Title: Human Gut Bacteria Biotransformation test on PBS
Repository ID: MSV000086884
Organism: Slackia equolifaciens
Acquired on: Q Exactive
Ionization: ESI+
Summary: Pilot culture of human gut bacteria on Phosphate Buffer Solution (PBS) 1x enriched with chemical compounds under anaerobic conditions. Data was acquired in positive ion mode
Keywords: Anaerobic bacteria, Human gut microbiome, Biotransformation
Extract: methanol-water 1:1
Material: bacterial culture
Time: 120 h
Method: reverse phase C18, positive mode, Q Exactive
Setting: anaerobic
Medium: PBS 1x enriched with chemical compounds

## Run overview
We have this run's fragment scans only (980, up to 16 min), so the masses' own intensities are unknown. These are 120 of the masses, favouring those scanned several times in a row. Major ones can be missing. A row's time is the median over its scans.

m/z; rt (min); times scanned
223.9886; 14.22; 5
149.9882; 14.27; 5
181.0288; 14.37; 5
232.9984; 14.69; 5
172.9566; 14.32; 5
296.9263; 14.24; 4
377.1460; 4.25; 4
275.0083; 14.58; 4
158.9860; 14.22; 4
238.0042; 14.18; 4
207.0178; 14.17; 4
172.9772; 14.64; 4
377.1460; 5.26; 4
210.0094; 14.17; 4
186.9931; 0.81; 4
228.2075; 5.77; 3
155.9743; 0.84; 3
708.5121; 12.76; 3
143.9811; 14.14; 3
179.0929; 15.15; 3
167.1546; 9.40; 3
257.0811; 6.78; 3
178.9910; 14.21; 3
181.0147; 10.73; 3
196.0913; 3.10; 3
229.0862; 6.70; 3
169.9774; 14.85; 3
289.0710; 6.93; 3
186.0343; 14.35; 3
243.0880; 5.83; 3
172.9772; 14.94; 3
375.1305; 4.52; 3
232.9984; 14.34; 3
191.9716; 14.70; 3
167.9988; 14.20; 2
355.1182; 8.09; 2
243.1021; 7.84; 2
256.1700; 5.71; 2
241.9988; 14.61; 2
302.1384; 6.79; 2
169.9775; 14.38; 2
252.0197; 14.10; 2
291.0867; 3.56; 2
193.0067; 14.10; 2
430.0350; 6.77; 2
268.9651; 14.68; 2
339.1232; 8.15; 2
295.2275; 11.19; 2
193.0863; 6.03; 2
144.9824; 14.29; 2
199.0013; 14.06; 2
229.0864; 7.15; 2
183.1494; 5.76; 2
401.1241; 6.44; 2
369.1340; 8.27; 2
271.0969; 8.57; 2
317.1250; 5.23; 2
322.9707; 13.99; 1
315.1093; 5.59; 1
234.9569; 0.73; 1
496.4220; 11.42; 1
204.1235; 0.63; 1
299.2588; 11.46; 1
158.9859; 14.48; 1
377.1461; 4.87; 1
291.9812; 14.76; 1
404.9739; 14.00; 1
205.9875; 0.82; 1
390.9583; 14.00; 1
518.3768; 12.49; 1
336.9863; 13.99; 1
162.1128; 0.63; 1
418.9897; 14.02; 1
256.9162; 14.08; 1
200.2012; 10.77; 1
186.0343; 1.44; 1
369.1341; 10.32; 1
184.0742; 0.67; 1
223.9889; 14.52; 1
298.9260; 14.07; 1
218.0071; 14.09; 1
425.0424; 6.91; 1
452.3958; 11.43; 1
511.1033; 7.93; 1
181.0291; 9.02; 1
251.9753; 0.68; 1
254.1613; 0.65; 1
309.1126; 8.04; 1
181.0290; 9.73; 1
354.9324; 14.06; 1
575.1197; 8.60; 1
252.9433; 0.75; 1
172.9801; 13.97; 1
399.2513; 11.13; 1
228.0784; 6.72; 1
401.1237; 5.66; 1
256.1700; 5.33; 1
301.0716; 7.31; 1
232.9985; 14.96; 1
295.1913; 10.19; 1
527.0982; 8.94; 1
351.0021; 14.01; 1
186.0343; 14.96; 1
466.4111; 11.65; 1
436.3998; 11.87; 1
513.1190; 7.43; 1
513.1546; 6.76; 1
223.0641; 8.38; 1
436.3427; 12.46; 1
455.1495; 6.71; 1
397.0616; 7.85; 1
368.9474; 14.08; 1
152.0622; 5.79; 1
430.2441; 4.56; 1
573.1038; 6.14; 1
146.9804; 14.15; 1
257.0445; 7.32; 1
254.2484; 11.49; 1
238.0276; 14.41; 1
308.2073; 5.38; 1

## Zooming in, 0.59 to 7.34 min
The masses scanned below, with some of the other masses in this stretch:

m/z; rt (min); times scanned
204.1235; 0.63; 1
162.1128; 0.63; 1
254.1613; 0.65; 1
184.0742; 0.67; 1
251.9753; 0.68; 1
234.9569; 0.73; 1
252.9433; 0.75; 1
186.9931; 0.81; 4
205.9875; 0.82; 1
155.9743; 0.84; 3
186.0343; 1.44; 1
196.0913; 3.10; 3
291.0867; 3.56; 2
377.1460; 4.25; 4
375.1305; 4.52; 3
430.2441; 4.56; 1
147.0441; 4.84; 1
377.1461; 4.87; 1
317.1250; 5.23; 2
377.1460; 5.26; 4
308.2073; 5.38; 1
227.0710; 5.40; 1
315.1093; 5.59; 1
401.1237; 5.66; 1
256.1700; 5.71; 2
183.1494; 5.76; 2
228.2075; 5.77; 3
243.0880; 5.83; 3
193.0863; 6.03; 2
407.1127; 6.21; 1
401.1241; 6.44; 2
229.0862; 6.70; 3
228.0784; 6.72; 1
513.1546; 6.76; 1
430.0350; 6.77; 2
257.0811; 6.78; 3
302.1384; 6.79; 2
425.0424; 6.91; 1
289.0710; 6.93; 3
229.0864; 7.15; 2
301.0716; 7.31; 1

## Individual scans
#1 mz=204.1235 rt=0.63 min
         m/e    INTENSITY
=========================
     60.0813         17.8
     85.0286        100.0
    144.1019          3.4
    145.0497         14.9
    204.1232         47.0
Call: Ion formula C9H18NO4+; adduct and structure open. (p = 1.00). Class: Carboxylic acids and derivatives.
Peak assignments: m/z 204.1232 C9H18NO4+ precursor; m/z 145.0497 C6H9O4+ (loss of C3H9N); m/z 85.0286 C4H5O2+ (loss of C5H13NO2); m/z 60.0813 C3H10N+ (loss of C6H8O4)

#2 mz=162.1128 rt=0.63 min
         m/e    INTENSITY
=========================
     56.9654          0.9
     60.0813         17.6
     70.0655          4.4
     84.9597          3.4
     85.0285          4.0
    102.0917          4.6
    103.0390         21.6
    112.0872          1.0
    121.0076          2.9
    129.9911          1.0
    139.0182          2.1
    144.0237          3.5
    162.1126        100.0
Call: Ion formula C7H16NO3+; adduct and structure open. (p = 1.00).
Peak assignments: m/z 162.1126 C7H16NO3+ precursor; m/z 103.0390 C4H7O3+ (loss of C3H9N); m/z 102.0917 C5H12NO+ (loss of C2H4O2); m/z 85.0285 C4H5O2+; m/z 70.0655 C4H8N+ (loss of C3H8O3); m/z 60.0813 C3H10N+ (loss of C4H6O3)

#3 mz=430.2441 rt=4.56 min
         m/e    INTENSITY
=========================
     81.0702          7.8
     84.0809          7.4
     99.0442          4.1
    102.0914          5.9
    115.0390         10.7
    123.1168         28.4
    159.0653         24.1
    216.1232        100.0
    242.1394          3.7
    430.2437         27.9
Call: Ion formula C21H36NO8+; adduct and structure open. (p = 0.99). Class: Carboxylic acids and derivatives.
Peak assignments: m/z 430.2437 C21H36NO8+ precursor; m/z 216.1232 C10H18NO4+; m/z 159.0653 C7H11O4+; m/z 123.1168 C9H15+; m/z 115.0390 C5H7O3+; m/z 102.0914 C5H12NO+; m/z 99.0442 C5H7O2+; m/z 84.0809 C5H10N+; m/z 81.0702 C6H9+

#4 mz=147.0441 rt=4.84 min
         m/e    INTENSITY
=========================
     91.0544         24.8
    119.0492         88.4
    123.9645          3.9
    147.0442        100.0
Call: Ion formula C9H7O2+; adduct and structure open. (p = 1.00).
Peak assignments: m/z 147.0442 C9H7O2+ precursor; m/z 119.0492 C8H7O+ (loss of CO); m/z 91.0544 C7H7+ (loss of C2O2)

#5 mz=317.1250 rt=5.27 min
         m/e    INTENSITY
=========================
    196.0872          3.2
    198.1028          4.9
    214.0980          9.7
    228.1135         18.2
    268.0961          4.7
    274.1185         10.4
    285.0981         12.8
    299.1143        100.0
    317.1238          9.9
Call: Ion C15H17N4O4+, likely [M+H]+ of C15H16N4O4; structure open. (p = 0.97). Class: Pteridines and derivatives.
Peak assignments: m/z 317.1238 C15H17N4O4+ precursor; m/z 299.1143 C15H15N4O3+ (loss of H2O); m/z 285.0981 C14H13N4O3+ (loss of CH4O); m/z 274.1185 C14H16N3O3+ (loss of HNCO); m/z 228.1135 C13H14N3O+ (loss of C2H3NO3); m/z 214.0980 C12H12N3O+ (loss of C3H5NO3); m/z 198.1028 C12H12N3+ (loss of C3H5NO4)

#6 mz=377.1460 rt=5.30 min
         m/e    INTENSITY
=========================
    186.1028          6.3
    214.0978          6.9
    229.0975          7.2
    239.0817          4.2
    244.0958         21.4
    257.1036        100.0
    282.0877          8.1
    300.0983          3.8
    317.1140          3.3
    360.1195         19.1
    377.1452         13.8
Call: Ion formula C17H21N4O6+; adduct and structure open. (p = 1.00). Class: Pteridines and derivatives.
Peak assignments: m/z 377.1452 C17H21N4O6+ precursor; m/z 360.1195 C17H18N3O6+ (loss of NH3); m/z 282.0877 C15H12N3O3+; m/z 257.1036 C13H13N4O2+ (loss of C4H8O4); m/z 244.0958 C12H12N4O2+•; m/z 239.0817 C14H11N2O2+ (loss of C3H10N2O4); m/z 229.0975 C13H13N2O2+ (loss of C4H8N2O4); m/z 214.0978 C12H12N3O+ (loss of C5H9NO5); m/z 186.1028 C11H12N3+ (loss of C6H9NO6)

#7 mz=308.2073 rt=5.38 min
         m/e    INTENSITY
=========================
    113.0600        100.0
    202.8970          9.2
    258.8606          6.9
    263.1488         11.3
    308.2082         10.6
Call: Ion formula C14H30NO6+; adduct and structure open. (p = 0.98).
Peak assignments: m/z 308.2082 C14H30NO6+ precursor; m/z 263.1488 C12H23O6+ (loss of C2H7N); m/z 113.0600 C6H9O2+

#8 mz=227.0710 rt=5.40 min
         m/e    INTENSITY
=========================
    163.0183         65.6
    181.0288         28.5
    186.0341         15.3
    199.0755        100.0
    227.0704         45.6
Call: Tentative composition C14H11O3+. (p = 0.87).
Structure candidates for C14H10O3 [M+H]+, most likely first: Dithranol, O=C1c2c(O)cccc2Cc2cccc(O)c21 0.42; other 0.58
Peak assignments: m/z 227.0704 C14H11O3+ precursor; m/z 199.0755 C13H11O2+ (loss of CO)

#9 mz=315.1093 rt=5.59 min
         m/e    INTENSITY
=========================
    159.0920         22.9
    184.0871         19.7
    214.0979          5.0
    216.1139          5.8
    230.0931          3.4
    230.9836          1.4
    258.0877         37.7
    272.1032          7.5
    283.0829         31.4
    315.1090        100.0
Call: Ion C15H15N4O4+, likely [M+H]+ of C15H14N4O4; structure open. (p = 0.97). Class: Pteridines and derivatives.
Peak assignments: m/z 315.1090 C15H15N4O4+ precursor; m/z 283.0829 C14H11N4O3+ (loss of CH4O); m/z 272.1032 C14H14N3O3+ (loss of HNCO); m/z 258.0877 C13H12N3O3+ (loss of C2H3NO); m/z 230.0931 C12H12N3O2+ (loss of C3H3NO2); m/z 216.1139 C12H14N3O+ (loss of C3HNO3); m/z 214.0979 C12H12N3O+ (loss of C3H3NO3); m/z 184.0871 C11H10N3+ (loss of C4H5NO4); m/z 159.0920 C10H11N2+ (loss of C5H4N2O4)

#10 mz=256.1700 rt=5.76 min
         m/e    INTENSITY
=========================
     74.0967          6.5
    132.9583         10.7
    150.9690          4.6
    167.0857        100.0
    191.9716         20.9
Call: Ion formula C17H22NO+; adduct and structure open. (p = 0.99). Class: Benzene and substituted derivatives.
Peak assignments: m/z 167.0857 C13H11+ (loss of C4H11NO); m/z 74.0967 C4H12N+ (loss of C13H10O)

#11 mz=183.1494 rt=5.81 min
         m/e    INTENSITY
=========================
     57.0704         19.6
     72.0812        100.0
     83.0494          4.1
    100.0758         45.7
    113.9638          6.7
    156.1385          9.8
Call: Ion formula C10H19N2O+; adduct and structure open. (p = 1.00).
Peak assignments: m/z 156.1385 C9H18NO+ (loss of HCN); m/z 100.0758 C5H10NO+ (loss of C5H9N); m/z 83.0494 C5H7O+ (loss of C5H12N2); m/z 72.0812 C4H10N+ (loss of C6H9NO); m/z 57.0704 C4H9+ (loss of C6H10N2O)

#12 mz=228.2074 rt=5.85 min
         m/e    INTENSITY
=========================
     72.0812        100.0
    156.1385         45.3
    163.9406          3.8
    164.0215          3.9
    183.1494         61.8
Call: Ion formula C12H26N3O+; adduct and structure open. (p = 0.92).
Peak assignments: m/z 183.1494 C10H19N2O+ (loss of C2H7N); m/z 156.1385 C9H18NO+ (loss of C3H8N2); m/z 72.0812 C4H10N+ (loss of C8H16N2O)

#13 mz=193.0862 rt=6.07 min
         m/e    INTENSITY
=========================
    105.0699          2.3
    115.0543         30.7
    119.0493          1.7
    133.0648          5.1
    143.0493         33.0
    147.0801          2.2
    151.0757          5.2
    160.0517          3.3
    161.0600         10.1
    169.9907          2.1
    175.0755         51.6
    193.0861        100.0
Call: Ion formula C11H13O3+; adduct and structure open. (p = 1.00). Class: Cinnamic acids and derivatives.
Peak assignments: m/z 193.0861 C11H13O3+ precursor; m/z 175.0755 C11H11O2+ (loss of H2O); m/z 161.0600 C10H9O2+ (loss of CH4O); m/z 151.0757 C9H11O2+ (loss of C2H2O); m/z 147.0801 C10H11O+ (loss of CH2O2); m/z 143.0493 C10H7O+; m/z 133.0648 C9H9O+ (loss of C2H4O2); m/z 115.0543 C9H7+ (loss of C2H6O3); m/z 105.0699 C8H9+ (loss of C3H4O3)

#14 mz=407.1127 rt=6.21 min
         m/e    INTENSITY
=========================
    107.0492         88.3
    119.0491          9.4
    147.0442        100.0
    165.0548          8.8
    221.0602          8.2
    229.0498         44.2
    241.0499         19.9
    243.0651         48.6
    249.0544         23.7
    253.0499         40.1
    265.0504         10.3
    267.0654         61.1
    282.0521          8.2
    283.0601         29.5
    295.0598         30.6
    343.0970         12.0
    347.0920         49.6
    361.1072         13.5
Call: Ion C23H19O7+, likely [M+H]+ of C23H18O7; structure open. (p = 0.94).
Peak assignments: m/z 361.1072 C22H17O5+ (loss of CH2O2); m/z 347.0920 C21H15O5+ (loss of C2H4O2); m/z 343.0970 C22H15O4+ (loss of CH2O2 + H2O); m/z 295.0598 C17H11O5+ (loss of C6H8O2); m/z 283.0601 C16H11O5+ (loss of C7H8O2); m/z 267.0654 C16H11O4+ (loss of C7H8O3); m/z 265.0504 C16H9O4+ (loss of C7H10O3); m/z 253.0499 C15H9O4+ (loss of C8H10O3); m/z 249.0544 C16H9O3+ (loss of C7H10O4); m/z 243.0651 C14H11O4+ (loss of C9H8O3); m/z 241.0499 C14H9O4+ (loss of C9H10O3); m/z 229.0498 C13H9O4+ (loss of C10H10O3); m/z 221.0602 C15H9O2+ (loss of C8H10O5); m/z 165.0548 C9H9O3+; m/z 147.0442 C9H7O2+; m/z 119.0491 C8H7O+; m/z 107.0492 C7H7O+

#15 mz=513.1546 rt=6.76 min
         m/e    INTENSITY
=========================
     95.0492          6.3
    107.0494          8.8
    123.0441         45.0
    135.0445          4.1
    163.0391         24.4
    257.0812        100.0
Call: Ion formula C30H25O8+; adduct and structure open. (p = 0.91). Class: Isoflavonoids.
Peak assignments: m/z 257.0812 C15H13O4+; m/z 163.0391 C9H7O3+; m/z 135.0445 C8H7O2+; m/z 123.0441 C7H7O2+; m/z 107.0494 C7H7O+; m/z 95.0492 C6H7O+

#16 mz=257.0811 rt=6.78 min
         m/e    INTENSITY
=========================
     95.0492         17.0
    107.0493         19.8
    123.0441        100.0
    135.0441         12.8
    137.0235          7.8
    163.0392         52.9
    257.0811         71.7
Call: Neutral formula C15H12O4 ([M+H]+); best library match Dihydrodaidzein, SMILES O=C1c2ccc(O)cc2OCC1c1ccc(O)cc1. Stereochemistry is not determined. Class: Isoflavonoids.
Peak assignments: m/z 257.0811 C15H13O4+ precursor; m/z 163.0392 C9H7O3+ (piece *C1COc2cc(O)ccc2C1=O); m/z 137.0235 C7H5O3+ (loss of C8H8O); m/z 135.0441 C8H7O2+ (loss of C7H6O2); m/z 123.0441 C7H7O2+ (loss of C8H6O2); m/z 107.0493 C7H7O+ (loss of C8H6O3); m/z 95.0492 C6H7O+ (piece *c1ccc(O)cc1)

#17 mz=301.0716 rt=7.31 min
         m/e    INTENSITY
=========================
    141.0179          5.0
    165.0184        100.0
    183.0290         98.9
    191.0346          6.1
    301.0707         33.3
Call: Ion formula C16H13O6+; adduct and structure open. (p = 1.00).
Peak assignments: m/z 301.0707 C16H13O6+ precursor; m/z 191.0346 C10H7O4+ (loss of C6H6O2); m/z 183.0290 C8H7O5+ (loss of C8H6O); m/z 165.0184 C8H5O4+ (loss of C8H8O2); m/z 141.0179 C6H5O4+ (loss of C10H8O2)

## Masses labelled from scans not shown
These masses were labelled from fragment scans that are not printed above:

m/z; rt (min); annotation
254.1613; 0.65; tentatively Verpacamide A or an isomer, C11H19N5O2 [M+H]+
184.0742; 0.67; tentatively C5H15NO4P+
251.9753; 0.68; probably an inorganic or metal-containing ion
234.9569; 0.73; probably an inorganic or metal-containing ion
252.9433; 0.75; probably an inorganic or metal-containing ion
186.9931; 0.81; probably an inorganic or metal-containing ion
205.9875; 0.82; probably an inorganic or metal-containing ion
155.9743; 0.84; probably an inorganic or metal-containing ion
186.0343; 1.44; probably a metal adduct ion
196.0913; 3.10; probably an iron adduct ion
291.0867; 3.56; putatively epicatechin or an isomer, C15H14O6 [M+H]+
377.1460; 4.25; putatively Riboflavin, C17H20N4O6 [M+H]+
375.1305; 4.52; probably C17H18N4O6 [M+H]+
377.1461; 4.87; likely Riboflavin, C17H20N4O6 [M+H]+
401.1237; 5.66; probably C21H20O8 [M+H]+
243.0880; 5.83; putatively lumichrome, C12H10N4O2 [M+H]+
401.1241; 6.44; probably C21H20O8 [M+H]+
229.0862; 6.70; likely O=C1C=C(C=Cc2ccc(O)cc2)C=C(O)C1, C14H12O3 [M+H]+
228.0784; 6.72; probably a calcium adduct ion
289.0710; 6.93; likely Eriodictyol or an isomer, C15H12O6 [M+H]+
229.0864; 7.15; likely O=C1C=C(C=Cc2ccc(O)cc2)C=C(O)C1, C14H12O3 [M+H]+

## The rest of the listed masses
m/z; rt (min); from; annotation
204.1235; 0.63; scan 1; C9H18NO4+
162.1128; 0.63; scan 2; C7H16NO3+
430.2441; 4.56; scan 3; C21H36NO8+
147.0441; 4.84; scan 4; C9H7O2+
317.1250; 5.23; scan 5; probably C15H16N4O4 [M+H]+
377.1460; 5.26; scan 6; C17H21N4O6+
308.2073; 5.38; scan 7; C14H30NO6+
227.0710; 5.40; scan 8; tentatively C14H11O3+
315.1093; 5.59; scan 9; probably C15H14N4O4 [M+H]+
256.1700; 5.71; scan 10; C17H22NO+
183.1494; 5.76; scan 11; C10H19N2O+
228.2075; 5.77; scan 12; C12H26N3O+
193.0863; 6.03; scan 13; C11H13O3+
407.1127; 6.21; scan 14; probably C23H18O7 [M+H]+
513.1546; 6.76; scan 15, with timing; probably [2M+H]+ of the molecule that gives 257.0811 (putatively Dihydrodaidzein)
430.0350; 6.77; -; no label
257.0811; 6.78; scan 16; putatively Dihydrodaidzein, C15H12O4 [M+H]+
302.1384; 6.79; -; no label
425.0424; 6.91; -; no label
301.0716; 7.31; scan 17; C16H13O6+

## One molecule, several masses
- At 6.78 min, 2 masses probably come from one molecule, putatively Dihydrodaidzein (C15H12O4): 257.0811 [M+H]+ and 513.1546 [2M+H]+.